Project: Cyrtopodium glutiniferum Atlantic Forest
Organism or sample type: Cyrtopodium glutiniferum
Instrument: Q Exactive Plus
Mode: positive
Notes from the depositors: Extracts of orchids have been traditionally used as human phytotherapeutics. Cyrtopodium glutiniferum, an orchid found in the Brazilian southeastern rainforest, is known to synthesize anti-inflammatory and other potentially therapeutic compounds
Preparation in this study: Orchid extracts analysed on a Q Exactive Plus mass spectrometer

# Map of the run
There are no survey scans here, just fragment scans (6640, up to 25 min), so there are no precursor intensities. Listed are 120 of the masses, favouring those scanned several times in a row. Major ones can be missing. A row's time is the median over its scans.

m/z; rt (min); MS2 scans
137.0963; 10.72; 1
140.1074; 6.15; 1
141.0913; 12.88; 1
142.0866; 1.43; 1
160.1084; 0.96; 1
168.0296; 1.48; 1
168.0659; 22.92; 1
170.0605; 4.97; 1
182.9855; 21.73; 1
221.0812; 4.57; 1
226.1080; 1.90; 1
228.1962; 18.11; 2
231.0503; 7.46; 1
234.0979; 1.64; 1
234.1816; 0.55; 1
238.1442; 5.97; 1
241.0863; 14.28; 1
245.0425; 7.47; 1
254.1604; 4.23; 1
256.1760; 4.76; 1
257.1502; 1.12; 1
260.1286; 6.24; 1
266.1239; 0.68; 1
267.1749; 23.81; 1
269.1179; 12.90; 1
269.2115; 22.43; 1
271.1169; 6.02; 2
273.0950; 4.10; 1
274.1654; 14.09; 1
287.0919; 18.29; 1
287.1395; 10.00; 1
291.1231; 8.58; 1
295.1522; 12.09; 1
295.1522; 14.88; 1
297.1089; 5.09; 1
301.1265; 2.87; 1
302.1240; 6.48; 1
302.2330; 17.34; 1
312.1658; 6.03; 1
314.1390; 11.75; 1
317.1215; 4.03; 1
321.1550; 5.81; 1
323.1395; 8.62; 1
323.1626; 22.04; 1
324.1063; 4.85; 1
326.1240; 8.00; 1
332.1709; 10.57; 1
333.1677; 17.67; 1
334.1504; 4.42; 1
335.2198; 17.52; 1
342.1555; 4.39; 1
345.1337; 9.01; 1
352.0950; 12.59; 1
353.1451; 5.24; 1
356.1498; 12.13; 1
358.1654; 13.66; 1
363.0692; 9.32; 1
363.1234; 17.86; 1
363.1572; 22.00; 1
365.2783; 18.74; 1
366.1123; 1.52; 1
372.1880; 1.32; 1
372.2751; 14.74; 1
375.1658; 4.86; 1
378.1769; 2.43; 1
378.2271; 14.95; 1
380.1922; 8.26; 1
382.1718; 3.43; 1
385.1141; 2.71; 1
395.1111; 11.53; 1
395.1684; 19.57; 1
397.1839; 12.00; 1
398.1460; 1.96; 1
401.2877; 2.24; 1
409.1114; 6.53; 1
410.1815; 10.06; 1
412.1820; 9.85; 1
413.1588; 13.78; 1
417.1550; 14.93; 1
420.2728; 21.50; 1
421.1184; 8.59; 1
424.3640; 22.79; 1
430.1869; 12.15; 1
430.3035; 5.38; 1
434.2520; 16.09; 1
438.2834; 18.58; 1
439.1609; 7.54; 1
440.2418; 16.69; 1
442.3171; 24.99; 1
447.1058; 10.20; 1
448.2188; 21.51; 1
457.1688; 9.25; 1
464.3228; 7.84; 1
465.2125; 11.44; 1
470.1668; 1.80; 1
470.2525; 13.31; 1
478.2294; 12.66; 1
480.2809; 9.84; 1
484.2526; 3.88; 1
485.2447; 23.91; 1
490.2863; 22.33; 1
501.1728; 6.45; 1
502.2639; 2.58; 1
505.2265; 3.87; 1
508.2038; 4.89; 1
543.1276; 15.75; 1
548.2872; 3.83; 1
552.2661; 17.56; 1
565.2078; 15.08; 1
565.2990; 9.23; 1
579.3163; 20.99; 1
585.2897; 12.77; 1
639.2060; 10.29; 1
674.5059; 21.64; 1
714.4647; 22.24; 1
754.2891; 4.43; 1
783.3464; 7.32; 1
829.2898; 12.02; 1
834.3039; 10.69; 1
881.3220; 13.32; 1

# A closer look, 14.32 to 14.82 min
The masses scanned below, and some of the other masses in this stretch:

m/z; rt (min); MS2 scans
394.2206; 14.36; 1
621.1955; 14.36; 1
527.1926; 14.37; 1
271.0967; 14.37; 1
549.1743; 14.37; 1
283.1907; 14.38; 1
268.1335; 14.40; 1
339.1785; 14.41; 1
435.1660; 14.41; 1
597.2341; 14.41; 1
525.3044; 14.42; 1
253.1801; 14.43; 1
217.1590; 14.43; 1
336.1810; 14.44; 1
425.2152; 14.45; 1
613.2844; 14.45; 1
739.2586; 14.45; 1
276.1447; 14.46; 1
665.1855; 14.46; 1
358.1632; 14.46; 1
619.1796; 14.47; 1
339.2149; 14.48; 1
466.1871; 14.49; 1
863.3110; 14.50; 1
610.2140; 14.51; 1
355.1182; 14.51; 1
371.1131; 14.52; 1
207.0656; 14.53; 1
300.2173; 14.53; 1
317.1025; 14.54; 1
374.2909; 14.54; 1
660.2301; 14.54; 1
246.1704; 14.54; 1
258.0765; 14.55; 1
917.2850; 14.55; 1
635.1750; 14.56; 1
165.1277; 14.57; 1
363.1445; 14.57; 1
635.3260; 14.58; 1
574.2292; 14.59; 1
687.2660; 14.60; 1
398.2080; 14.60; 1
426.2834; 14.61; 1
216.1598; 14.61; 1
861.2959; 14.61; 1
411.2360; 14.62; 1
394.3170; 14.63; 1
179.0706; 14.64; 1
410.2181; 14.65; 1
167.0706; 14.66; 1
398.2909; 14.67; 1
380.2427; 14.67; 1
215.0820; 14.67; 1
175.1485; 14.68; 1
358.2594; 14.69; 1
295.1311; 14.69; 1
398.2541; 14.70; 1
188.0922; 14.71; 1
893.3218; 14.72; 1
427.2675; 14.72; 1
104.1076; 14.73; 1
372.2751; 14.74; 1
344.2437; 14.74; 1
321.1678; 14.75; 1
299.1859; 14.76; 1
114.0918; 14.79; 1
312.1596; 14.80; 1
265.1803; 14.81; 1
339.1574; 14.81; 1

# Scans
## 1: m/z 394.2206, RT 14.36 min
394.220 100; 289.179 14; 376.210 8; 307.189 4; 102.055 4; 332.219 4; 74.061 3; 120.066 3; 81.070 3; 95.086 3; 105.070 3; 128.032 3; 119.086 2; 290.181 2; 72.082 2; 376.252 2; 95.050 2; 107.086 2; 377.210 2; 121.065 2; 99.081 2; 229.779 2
Likely formula C19H33NO6 ([M+Na]+, ion C19H33NNaO6+).
Peaks: 394.220 C19H33NNaO6+ (precursor) | 307.189 C16H28NaO4+ | 289.179 C16H26NaO3+ | 128.032 C3H7NNaO3+ | 121.065 C8H9O+ | 120.066 C4H10NO3+ | 119.086 C9H11+ | 107.086 C8H11+ | 105.070 C8H9+ | 102.055 C4H8NO2+ | 99.081 C6H11O+ | 95.086 C7H11+ | 95.050 C6H7O+ | 81.070 C6H9+ | 74.061 C3H8NO+ | 72.082 C4H10N+

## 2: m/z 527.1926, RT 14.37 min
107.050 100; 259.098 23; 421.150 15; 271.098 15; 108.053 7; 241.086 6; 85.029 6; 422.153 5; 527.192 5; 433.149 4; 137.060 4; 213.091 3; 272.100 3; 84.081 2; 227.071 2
Likely formula C28H30O10 ([M+H]+, ion C28H31O10+).
Peaks: 527.192 C28H31O10+ (precursor) | 421.150 C21H25O9+ | 271.098 C16H15O4+ | 259.098 C15H15O4+ | 241.086 C15H13O3+ | 137.060 C8H9O2+ | 107.050 C7H7O+ | 85.029 C4H5O2+

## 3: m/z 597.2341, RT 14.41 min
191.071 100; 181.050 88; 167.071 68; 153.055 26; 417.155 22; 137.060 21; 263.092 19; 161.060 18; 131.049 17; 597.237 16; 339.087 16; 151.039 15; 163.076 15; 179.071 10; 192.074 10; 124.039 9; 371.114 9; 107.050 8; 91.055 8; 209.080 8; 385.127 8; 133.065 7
The ion is C32H37O11+.
Peaks: 597.237 C32H37O11+ (precursor) | 371.114 C20H19O7+ | 263.092 C14H15O5+ | 191.071 C11H11O3+ | 181.050 C9H9O4+ | 179.071 C10H11O3+ | 167.071 C9H11O3+ | 163.076 C10H11O2+ | 161.060 C10H9O2+ | 153.055 C8H9O3+ | 151.039 C8H7O3+ | 137.060 C8H9O2+ | 133.065 C9H9O+ | 131.049 C9H7O+ | 107.050 C7H7O+ | 91.055 C7H7+

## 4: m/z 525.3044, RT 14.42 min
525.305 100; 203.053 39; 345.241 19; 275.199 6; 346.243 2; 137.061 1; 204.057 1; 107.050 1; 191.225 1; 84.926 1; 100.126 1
Likely formula C26H46O9 ([M+Na]+, ion C26H46NaO9+).
Peaks: 525.305 C26H46NaO9+ (precursor) | 345.241 C20H34NaO3+ | 275.199 C16H28NaO2+ | 203.053 C6H12NaO6+

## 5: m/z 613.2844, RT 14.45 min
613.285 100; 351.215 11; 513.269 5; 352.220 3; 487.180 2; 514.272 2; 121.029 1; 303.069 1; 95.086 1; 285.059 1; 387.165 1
Likely formula C28H46O13 ([M+Na]+, ion C28H46NaO13+).
Peaks: 613.285 C28H46NaO13+ (precursor) | 513.269 C24H42NaO10+ | 387.165 C16H28NaO9+ | 351.215 C18H32NaO5+ | 303.069 C10H16NaO9+ | 285.059 C10H14NaO8+ | 121.029 C7H5O2+ | 95.086 C7H11+

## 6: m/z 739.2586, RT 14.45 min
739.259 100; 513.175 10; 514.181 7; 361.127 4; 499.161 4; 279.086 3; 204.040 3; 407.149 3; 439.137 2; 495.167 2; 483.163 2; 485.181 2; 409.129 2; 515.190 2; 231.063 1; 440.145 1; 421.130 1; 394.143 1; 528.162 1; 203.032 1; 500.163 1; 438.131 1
Likely formula C36H44O15 ([M+Na]+, ion C36H44NaO15+).
Peaks: 739.259 C36H44NaO15+ (precursor) | 513.175 C25H30NaO10+ | 485.181 C24H30NaO9+ | 439.137 C22H24NaO8+ | 421.130 C24H21O7+ | 409.129 C21H22NaO7+ | 407.149 C22H24NaO6+ | 394.143 C23H22O6+• | 361.127 C17H22NaO7+ | 279.086 C12H16NaO6+ | 231.063 C11H12NaO4+ | 204.040 C9H9NaO4+• | 203.032 C9H8NaO4+

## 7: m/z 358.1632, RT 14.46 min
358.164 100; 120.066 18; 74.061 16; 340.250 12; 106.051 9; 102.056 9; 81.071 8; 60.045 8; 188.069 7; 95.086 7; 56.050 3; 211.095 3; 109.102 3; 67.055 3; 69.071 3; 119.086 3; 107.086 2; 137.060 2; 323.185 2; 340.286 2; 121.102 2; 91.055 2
Likely formula C18H25NO5 ([M+Na]+, ion C18H25NNaO5+). Class: Carboxylic acids and derivatives.
Peaks: 358.164 C18H25NNaO5+ (precursor) | 211.095 C9H16NaO4+ | 188.069 C9H11NNaO2+ | 137.060 C8H9O2+ | 121.102 C9H13+ | 120.066 C4H10NO3+ | 119.086 C9H11+ | 109.102 C8H13+ | 107.086 C8H11+ | 106.051 C3H8NO3+ | 102.056 C4H8NO2+ | 95.086 C7H11+ | 91.055 C7H7+ | 81.071 C6H9+ | 74.061 C3H8NO+ | 69.071 C5H9+ | 67.055 C5H7+ | 60.045 C2H6NO+ | 56.050 C3H6N+
Structure candidates for C18H25NO5 [M+Na]+, most likely first: 9-[[(1S)-1-carboxy-2-phenylethyl]amino]-9-oxononanoic acid, O=C(O)CCCCCCCC(=O)NC(Cc1ccccc1)C(=O)O (in silico) 0.10 | something else 0.90

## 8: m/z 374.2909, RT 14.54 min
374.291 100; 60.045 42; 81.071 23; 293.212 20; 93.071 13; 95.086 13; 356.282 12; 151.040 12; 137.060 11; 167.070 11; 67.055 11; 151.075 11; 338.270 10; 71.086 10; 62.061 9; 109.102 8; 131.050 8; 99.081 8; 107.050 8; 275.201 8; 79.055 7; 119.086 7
Likely formula C20H39NO5 ([M+H]+, ion C20H40NO5+).
Peaks: 374.291 C20H40NO5+ (precursor) | 356.282 C20H38NO4+ | 338.270 C20H36NO3+ | 293.212 C18H29O3+ | 275.201 C18H27O2+ | 167.070 C9H11O3+ | 151.075 C9H11O2+ | 151.040 C8H7O3+ | 137.060 C8H9O2+ | 131.050 C9H7O+ | 119.086 C9H11+ | 109.102 C8H13+ | 107.050 C7H7O+ | 99.081 C6H11O+ | 95.086 C7H11+ | 93.071 C7H9+ | 81.071 C6H9+ | 79.055 C6H7+ | 71.086 C5H11+ | 67.055 C5H7+ | 62.061 C2H8NO+ | 60.045 C2H6NO+

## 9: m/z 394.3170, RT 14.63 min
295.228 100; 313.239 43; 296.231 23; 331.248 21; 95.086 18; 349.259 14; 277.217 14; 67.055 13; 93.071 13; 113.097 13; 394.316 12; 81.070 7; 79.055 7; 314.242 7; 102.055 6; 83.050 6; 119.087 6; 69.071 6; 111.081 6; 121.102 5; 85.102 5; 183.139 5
Best ion formula, uncertain: C20H44NO6+. This ion alone may not settle the call.
Peaks: 394.316 C20H44NO6+ (precursor) | 313.239 C18H33O4+ | 295.228 C18H31O3+ | 277.217 C18H29O2+ | 183.139 C11H19O2+ | 121.102 C9H13+ | 119.087 C9H11+ | 113.097 C7H13O+ | 111.081 C7H11O+ | 102.055 C4H8NO2+ | 95.086 C7H11+ | 93.071 C7H9+ | 85.102 C6H13+ | 83.050 C5H7O+ | 81.070 C6H9+ | 79.055 C6H7+ | 69.071 C5H9+ | 67.055 C5H7+

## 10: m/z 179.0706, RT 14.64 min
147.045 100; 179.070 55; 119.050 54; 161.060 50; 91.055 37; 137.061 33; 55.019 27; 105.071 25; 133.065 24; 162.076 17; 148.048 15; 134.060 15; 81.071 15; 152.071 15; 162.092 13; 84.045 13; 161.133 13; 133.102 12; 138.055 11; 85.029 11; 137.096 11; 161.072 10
Precursor loses H2O to 161.060, CH4O to 147.045, C2H2O to 137.061, C2H4O2 to 119.050. Fragments with one fitting formula: 137.061 C8H9O2+, 134.060 C8H8NO+, 105.071 C8H9+, 91.055 C7H7+, 85.029 C4H5O2+, 84.045 C4H6NO+, 81.071 C6H9+. Possible markers: 91.055 (benzyl or tropylium).

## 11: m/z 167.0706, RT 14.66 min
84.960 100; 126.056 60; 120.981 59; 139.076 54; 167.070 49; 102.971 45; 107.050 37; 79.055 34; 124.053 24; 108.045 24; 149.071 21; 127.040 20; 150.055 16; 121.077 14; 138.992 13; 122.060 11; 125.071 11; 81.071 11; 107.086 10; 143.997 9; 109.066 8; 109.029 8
Best ion formula, uncertain: C9H11O3+. Some main peaks are unassigned, so the spectrum may be mixed.

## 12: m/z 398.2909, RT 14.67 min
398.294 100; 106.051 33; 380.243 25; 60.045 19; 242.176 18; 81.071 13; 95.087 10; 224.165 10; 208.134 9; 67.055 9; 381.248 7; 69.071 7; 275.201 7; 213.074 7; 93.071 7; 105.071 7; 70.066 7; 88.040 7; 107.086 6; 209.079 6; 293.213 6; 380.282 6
Likely formula C22H39NO5 ([M+H]+, ion C22H40NO5+).
Peaks: 398.294 C22H40NO5+ (precursor) | 380.282 C22H38NO4+ | 293.213 C18H29O3+ | 242.176 C13H24NO3+ | 224.165 C13H22NO2+ | 208.134 C12H18NO2+ | 107.086 C8H11+ | 106.051 C3H8NO3+ | 105.071 C8H9+ | 95.087 C7H11+ | 93.071 C7H9+ | 88.040 C3H6NO2+ | 81.071 C6H9+ | 70.066 C4H8N+ | 69.071 C5H9+ | 67.055 C5H7+ | 60.045 C2H6NO+

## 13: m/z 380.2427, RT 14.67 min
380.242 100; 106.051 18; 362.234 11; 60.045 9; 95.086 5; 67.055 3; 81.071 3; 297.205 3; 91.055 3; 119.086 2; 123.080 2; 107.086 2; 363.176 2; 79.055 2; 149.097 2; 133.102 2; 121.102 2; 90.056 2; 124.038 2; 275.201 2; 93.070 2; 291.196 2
Best ion formula, uncertain: C19H35NNaO5+. This ion alone may not settle the call.
Peaks: 380.242 C19H35NNaO5+ (precursor) | 297.205 C15H30NaO4+ | 149.097 C10H13O+ | 133.102 C10H13+ | 124.038 C4H7NNaO2+ | 123.080 C8H11O+ | 121.102 C9H13+ | 119.086 C9H11+ | 107.086 C8H11+ | 106.051 C3H8NO3+ | 95.086 C7H11+ | 93.070 C7H9+ | 91.055 C7H7+ | 90.056 C3H8NO2+ | 81.071 C6H9+ | 79.055 C6H7+ | 67.055 C5H7+ | 60.045 C2H6NO+

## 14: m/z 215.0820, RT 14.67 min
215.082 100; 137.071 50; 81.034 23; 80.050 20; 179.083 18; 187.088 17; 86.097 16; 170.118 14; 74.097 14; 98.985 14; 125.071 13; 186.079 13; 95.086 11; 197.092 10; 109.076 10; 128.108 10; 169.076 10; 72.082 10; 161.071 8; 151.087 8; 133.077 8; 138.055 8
The ion is C12H11N2O2+.

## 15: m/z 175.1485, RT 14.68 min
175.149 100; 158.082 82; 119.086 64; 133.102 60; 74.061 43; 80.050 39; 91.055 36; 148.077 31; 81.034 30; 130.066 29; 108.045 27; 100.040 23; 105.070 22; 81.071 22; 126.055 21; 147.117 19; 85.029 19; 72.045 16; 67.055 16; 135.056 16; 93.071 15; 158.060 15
Best ion formula, uncertain: C13H19+.

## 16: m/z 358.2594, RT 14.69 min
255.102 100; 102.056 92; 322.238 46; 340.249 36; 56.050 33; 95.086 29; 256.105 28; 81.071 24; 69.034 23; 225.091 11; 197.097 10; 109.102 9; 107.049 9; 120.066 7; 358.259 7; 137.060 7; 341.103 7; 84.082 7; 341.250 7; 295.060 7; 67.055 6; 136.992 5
Likely formula C19H35NO5 ([M+H]+, ion C19H36NO5+).

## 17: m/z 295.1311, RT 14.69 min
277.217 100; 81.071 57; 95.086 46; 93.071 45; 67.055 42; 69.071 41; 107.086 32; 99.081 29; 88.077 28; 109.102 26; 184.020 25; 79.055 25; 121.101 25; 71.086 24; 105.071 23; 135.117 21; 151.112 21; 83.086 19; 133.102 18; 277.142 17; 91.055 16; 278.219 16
Fragments with one fitting formula: 151.112 C10H15O+, 135.117 C10H15+, 133.102 C10H13+, 121.101 C9H13+, 109.102 C8H13+, 107.086 C8H11+, 105.071 C8H9+, 99.081 C6H11O+, 95.086 C7H11+, 93.071 C7H9+, 91.055 C7H7+, 83.086 C6H11+, 81.071 C6H9+, 79.055 C6H7+, 71.086 C5H11+, 67.055 C5H7+. Possible markers: 91.055 (benzyl or tropylium).

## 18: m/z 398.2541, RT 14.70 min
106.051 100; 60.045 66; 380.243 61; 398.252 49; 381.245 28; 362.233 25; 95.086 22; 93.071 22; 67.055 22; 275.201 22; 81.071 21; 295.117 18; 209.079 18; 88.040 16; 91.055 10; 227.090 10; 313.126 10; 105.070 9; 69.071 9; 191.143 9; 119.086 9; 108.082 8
Likely formula C21H35NO6 ([M+H]+, ion C21H36NO6+).
Peaks: 398.252 C21H36NO6+ (precursor) | 275.201 C18H27O2+ | 191.143 C13H19O+ | 119.086 C9H11+ | 108.082 C7H10N+ | 106.051 C3H8NO3+ | 105.070 C8H9+ | 95.086 C7H11+ | 93.071 C7H9+ | 91.055 C7H7+ | 88.040 C3H6NO2+ | 81.071 C6H9+ | 69.071 C5H9+ | 67.055 C5H7+ | 60.045 C2H6NO+

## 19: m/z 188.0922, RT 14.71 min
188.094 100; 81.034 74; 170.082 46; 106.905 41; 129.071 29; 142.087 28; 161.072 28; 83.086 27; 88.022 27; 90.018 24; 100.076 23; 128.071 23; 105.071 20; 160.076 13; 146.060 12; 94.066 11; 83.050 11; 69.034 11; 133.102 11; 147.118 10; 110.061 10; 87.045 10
Precursor loses H2O to 170.082, CH2O2 to 142.087, C2H4O2 to 128.071. Fragments with one fitting formula: 170.082 C8H12NO3+, 142.087 C7H12NO2+, 128.071 C6H10NO2+, 110.061 C6H8NO+, 100.076 C5H10NO+, 94.066 C6H8N+, 87.045 C4H7O2+, 83.086 C6H11+, 83.050 C5H7O+, 81.034 C5H5O+.

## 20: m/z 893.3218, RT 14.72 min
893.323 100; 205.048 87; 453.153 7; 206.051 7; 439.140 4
Best ion formula, uncertain: C44H54NaO18+.
Peaks: 893.323 C44H54NaO18+ (precursor) | 453.153 C23H26NaO8+ | 439.140 C24H23O8+ | 205.048 C9H10NaO4+
Structure candidates for C44H54O18 [M+Na]+, most likely first: COc1cc(C(O)C(CO)Oc2c(OC)cc(C3OCC4C(c5cc(OC)c(OC(CO)C(O)c6cc(OC)c(O)c(OC)c6)c(OC)c5)OCC34)cc2OC)cc(OC)c1O (in silico) 0.14 | something else 0.86

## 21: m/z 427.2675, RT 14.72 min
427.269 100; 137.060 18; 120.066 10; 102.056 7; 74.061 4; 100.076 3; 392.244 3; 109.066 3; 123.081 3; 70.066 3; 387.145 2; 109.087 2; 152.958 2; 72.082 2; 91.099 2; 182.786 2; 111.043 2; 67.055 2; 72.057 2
Fragments with one fitting formula: 123.081 C8H11O+, 120.066 C4H10NO3+, 109.066 C7H9O+, 102.056 C4H8NO2+, 100.076 C5H10NO+, 74.061 C3H8NO+, 72.082 C4H10N+.

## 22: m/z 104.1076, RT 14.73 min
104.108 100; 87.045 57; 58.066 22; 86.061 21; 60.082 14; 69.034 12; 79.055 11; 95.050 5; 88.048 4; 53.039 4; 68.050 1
The ion is C5H14NO+.

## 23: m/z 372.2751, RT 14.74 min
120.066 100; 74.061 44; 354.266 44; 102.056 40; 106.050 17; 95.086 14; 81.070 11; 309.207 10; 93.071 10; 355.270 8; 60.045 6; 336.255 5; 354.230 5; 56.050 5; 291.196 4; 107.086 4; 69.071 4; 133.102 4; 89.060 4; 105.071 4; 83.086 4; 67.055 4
[M+H]+ of C20H37NO5; a weak lead is (3-oxohexadecanoyl)homoserine, CCCCCCCCCCCCCC(=O)CC(=O)NC(CCO)C(=O)O or something close to it.
Peaks: 354.266 C20H36NO4+ | 336.255 C20H34NO3+ | 120.066 C4H10NO3+ | 107.086 C8H11+ | 106.050 C3H8NO3+ | 102.056 C4H8NO2+ | 95.086 C7H11+ | 93.071 C7H9+ | 81.070 C6H9+ | 74.061 C3H8NO+ | 69.071 C5H9+ | 60.045 C2H6NO+ | 56.050 C3H6N+

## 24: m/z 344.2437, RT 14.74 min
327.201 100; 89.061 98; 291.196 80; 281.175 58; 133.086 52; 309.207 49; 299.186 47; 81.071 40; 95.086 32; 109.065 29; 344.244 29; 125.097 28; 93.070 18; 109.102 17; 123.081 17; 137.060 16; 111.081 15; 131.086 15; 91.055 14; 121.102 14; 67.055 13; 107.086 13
Likely formula C18H30O5 ([M+NH4]+, ion C18H34NO5+).
Peaks: 344.244 C18H34NO5+ (precursor) | 309.207 C18H29O4+ | 299.186 C16H27O5+ | 137.060 C8H9O2+ | 131.086 C10H11+ | 125.097 C8H13O+ | 123.081 C8H11O+ | 121.102 C9H13+ | 111.081 C7H11O+ | 109.102 C8H13+ | 109.065 C7H9O+ | 107.086 C8H11+ | 95.086 C7H11+ | 93.070 C7H9+ | 91.055 C7H7+ | 81.071 C6H9+ | 67.055 C5H7+

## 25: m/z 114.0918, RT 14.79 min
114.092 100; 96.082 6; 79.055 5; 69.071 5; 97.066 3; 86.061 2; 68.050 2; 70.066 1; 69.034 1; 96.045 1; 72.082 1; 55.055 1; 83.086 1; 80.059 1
Likely formula C6H11NO ([M+H]+, ion C6H12NO+).
Peaks: 114.092 C6H12NO+ (precursor) | 97.066 C6H9O+ | 96.082 C6H10N+ | 86.061 C4H8NO+ | 79.055 C6H7+ | 72.082 C4H10N+ | 70.066 C4H8N+ | 69.071 C5H9+ | 69.034 C4H5O+ | 68.050 C4H6N+ | 55.055 C4H7+
Structure candidates for C6H11NO [M+H]+, most likely first: Caprolactam, OC1=NCCCCC1 0.34 | something else 0.66

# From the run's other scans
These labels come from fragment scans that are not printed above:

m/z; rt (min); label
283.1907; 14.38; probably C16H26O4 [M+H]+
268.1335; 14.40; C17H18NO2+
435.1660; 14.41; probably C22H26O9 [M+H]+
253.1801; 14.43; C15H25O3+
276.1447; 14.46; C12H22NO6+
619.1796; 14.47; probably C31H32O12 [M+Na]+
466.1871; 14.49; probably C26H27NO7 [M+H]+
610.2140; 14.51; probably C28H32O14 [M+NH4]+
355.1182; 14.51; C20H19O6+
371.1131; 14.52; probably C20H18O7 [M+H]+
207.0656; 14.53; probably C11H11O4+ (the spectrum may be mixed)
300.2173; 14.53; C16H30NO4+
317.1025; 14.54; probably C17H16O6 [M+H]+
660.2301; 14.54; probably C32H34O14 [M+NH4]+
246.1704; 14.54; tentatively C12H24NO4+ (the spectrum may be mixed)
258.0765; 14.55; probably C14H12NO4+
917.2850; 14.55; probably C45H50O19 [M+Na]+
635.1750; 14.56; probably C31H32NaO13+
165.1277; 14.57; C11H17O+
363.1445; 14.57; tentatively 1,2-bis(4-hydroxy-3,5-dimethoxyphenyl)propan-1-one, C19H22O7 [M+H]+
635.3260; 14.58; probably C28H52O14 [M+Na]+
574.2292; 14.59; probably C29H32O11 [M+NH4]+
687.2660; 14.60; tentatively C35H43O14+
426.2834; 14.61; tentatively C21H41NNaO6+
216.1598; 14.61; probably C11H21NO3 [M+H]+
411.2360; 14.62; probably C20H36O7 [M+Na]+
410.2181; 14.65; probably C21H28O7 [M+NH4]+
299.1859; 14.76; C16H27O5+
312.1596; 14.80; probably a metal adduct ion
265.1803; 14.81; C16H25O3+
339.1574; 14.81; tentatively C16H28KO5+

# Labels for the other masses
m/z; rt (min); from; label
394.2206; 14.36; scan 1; probably C19H33NO6 [M+Na]+
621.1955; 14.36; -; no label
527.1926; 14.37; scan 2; probably C28H30O10 [M+H]+
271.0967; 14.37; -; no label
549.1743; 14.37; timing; probably [M+Na]+ of the molecule that gives 527.1926 (C28H30O10)
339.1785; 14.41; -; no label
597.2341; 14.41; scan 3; C32H37O11+
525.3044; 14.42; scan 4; probably C26H46O9 [M+Na]+
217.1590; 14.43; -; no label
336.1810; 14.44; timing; probably [M+H]+ of the molecule that gives 358.1632 (C18H25NO5)
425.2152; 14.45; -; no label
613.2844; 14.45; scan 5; probably C28H46O13 [M+Na]+
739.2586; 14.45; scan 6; probably C36H44O15 [M+Na]+
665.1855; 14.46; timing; probably [M+Na]+ of the molecule that gives 660.2301 (C32H34O14)
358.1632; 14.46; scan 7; probably C18H25NO5 [M+Na]+
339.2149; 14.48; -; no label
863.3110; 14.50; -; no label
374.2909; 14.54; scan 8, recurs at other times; probably C20H39NO5 [M+H]+ (perhaps background, or a peak's tail)
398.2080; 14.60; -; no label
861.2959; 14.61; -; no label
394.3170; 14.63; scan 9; tentatively C20H44NO6+
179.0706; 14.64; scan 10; no label
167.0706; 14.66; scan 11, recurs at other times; tentatively C9H11O3+ (the spectrum may be mixed) (perhaps background, or a peak's tail)
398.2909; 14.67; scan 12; probably C22H39NO5 [M+H]+
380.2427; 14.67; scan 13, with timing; probably [M+Na]+ of the molecule that gives 358.2594 (C19H35NO5)
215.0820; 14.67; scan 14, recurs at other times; probably C12H11N2O2+ (perhaps background, or a peak's tail)
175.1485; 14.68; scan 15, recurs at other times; tentatively C13H19+ (perhaps background, or a peak's tail)
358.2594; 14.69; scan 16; probably C19H35NO5 [M+H]+
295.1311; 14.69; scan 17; no label
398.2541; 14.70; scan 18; probably C21H35NO6 [M+H]+
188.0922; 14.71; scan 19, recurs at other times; no label (perhaps background, or a peak's tail)
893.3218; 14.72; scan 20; tentatively C44H54NaO18+
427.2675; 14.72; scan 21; no label
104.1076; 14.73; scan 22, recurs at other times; probably C5H14NO+ (perhaps background, or a peak's tail)
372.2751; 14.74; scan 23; tentatively (3-oxohexadecanoyl)homoserine or an isomer, C20H37NO5 [M+H]+
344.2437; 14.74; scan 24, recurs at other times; probably C18H30O5 [M+NH4]+ (perhaps background, or a peak's tail)
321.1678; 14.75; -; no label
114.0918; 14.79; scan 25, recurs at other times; probably C6H11NO [M+H]+ (perhaps background, or a peak's tail)

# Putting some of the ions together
- At 14.37 min, 2 masses probably come from one molecule, C28H30O10: 527.1926 [M+H]+ and 549.1743 [M+Na]+.
- At 14.46 min, 2 masses probably come from one molecule, C18H25NO5: 358.1632 [M+Na]+ and 336.1810 [M+H]+.
- At 14.54 min, 2 masses probably come from one molecule, C32H34O14: 660.2301 [M+NH4]+ and 665.1855 [M+Na]+.
- At 14.69 min, 2 masses probably come from one molecule, C19H35NO5: 358.2594 [M+H]+ and 380.2427 [M+Na]+.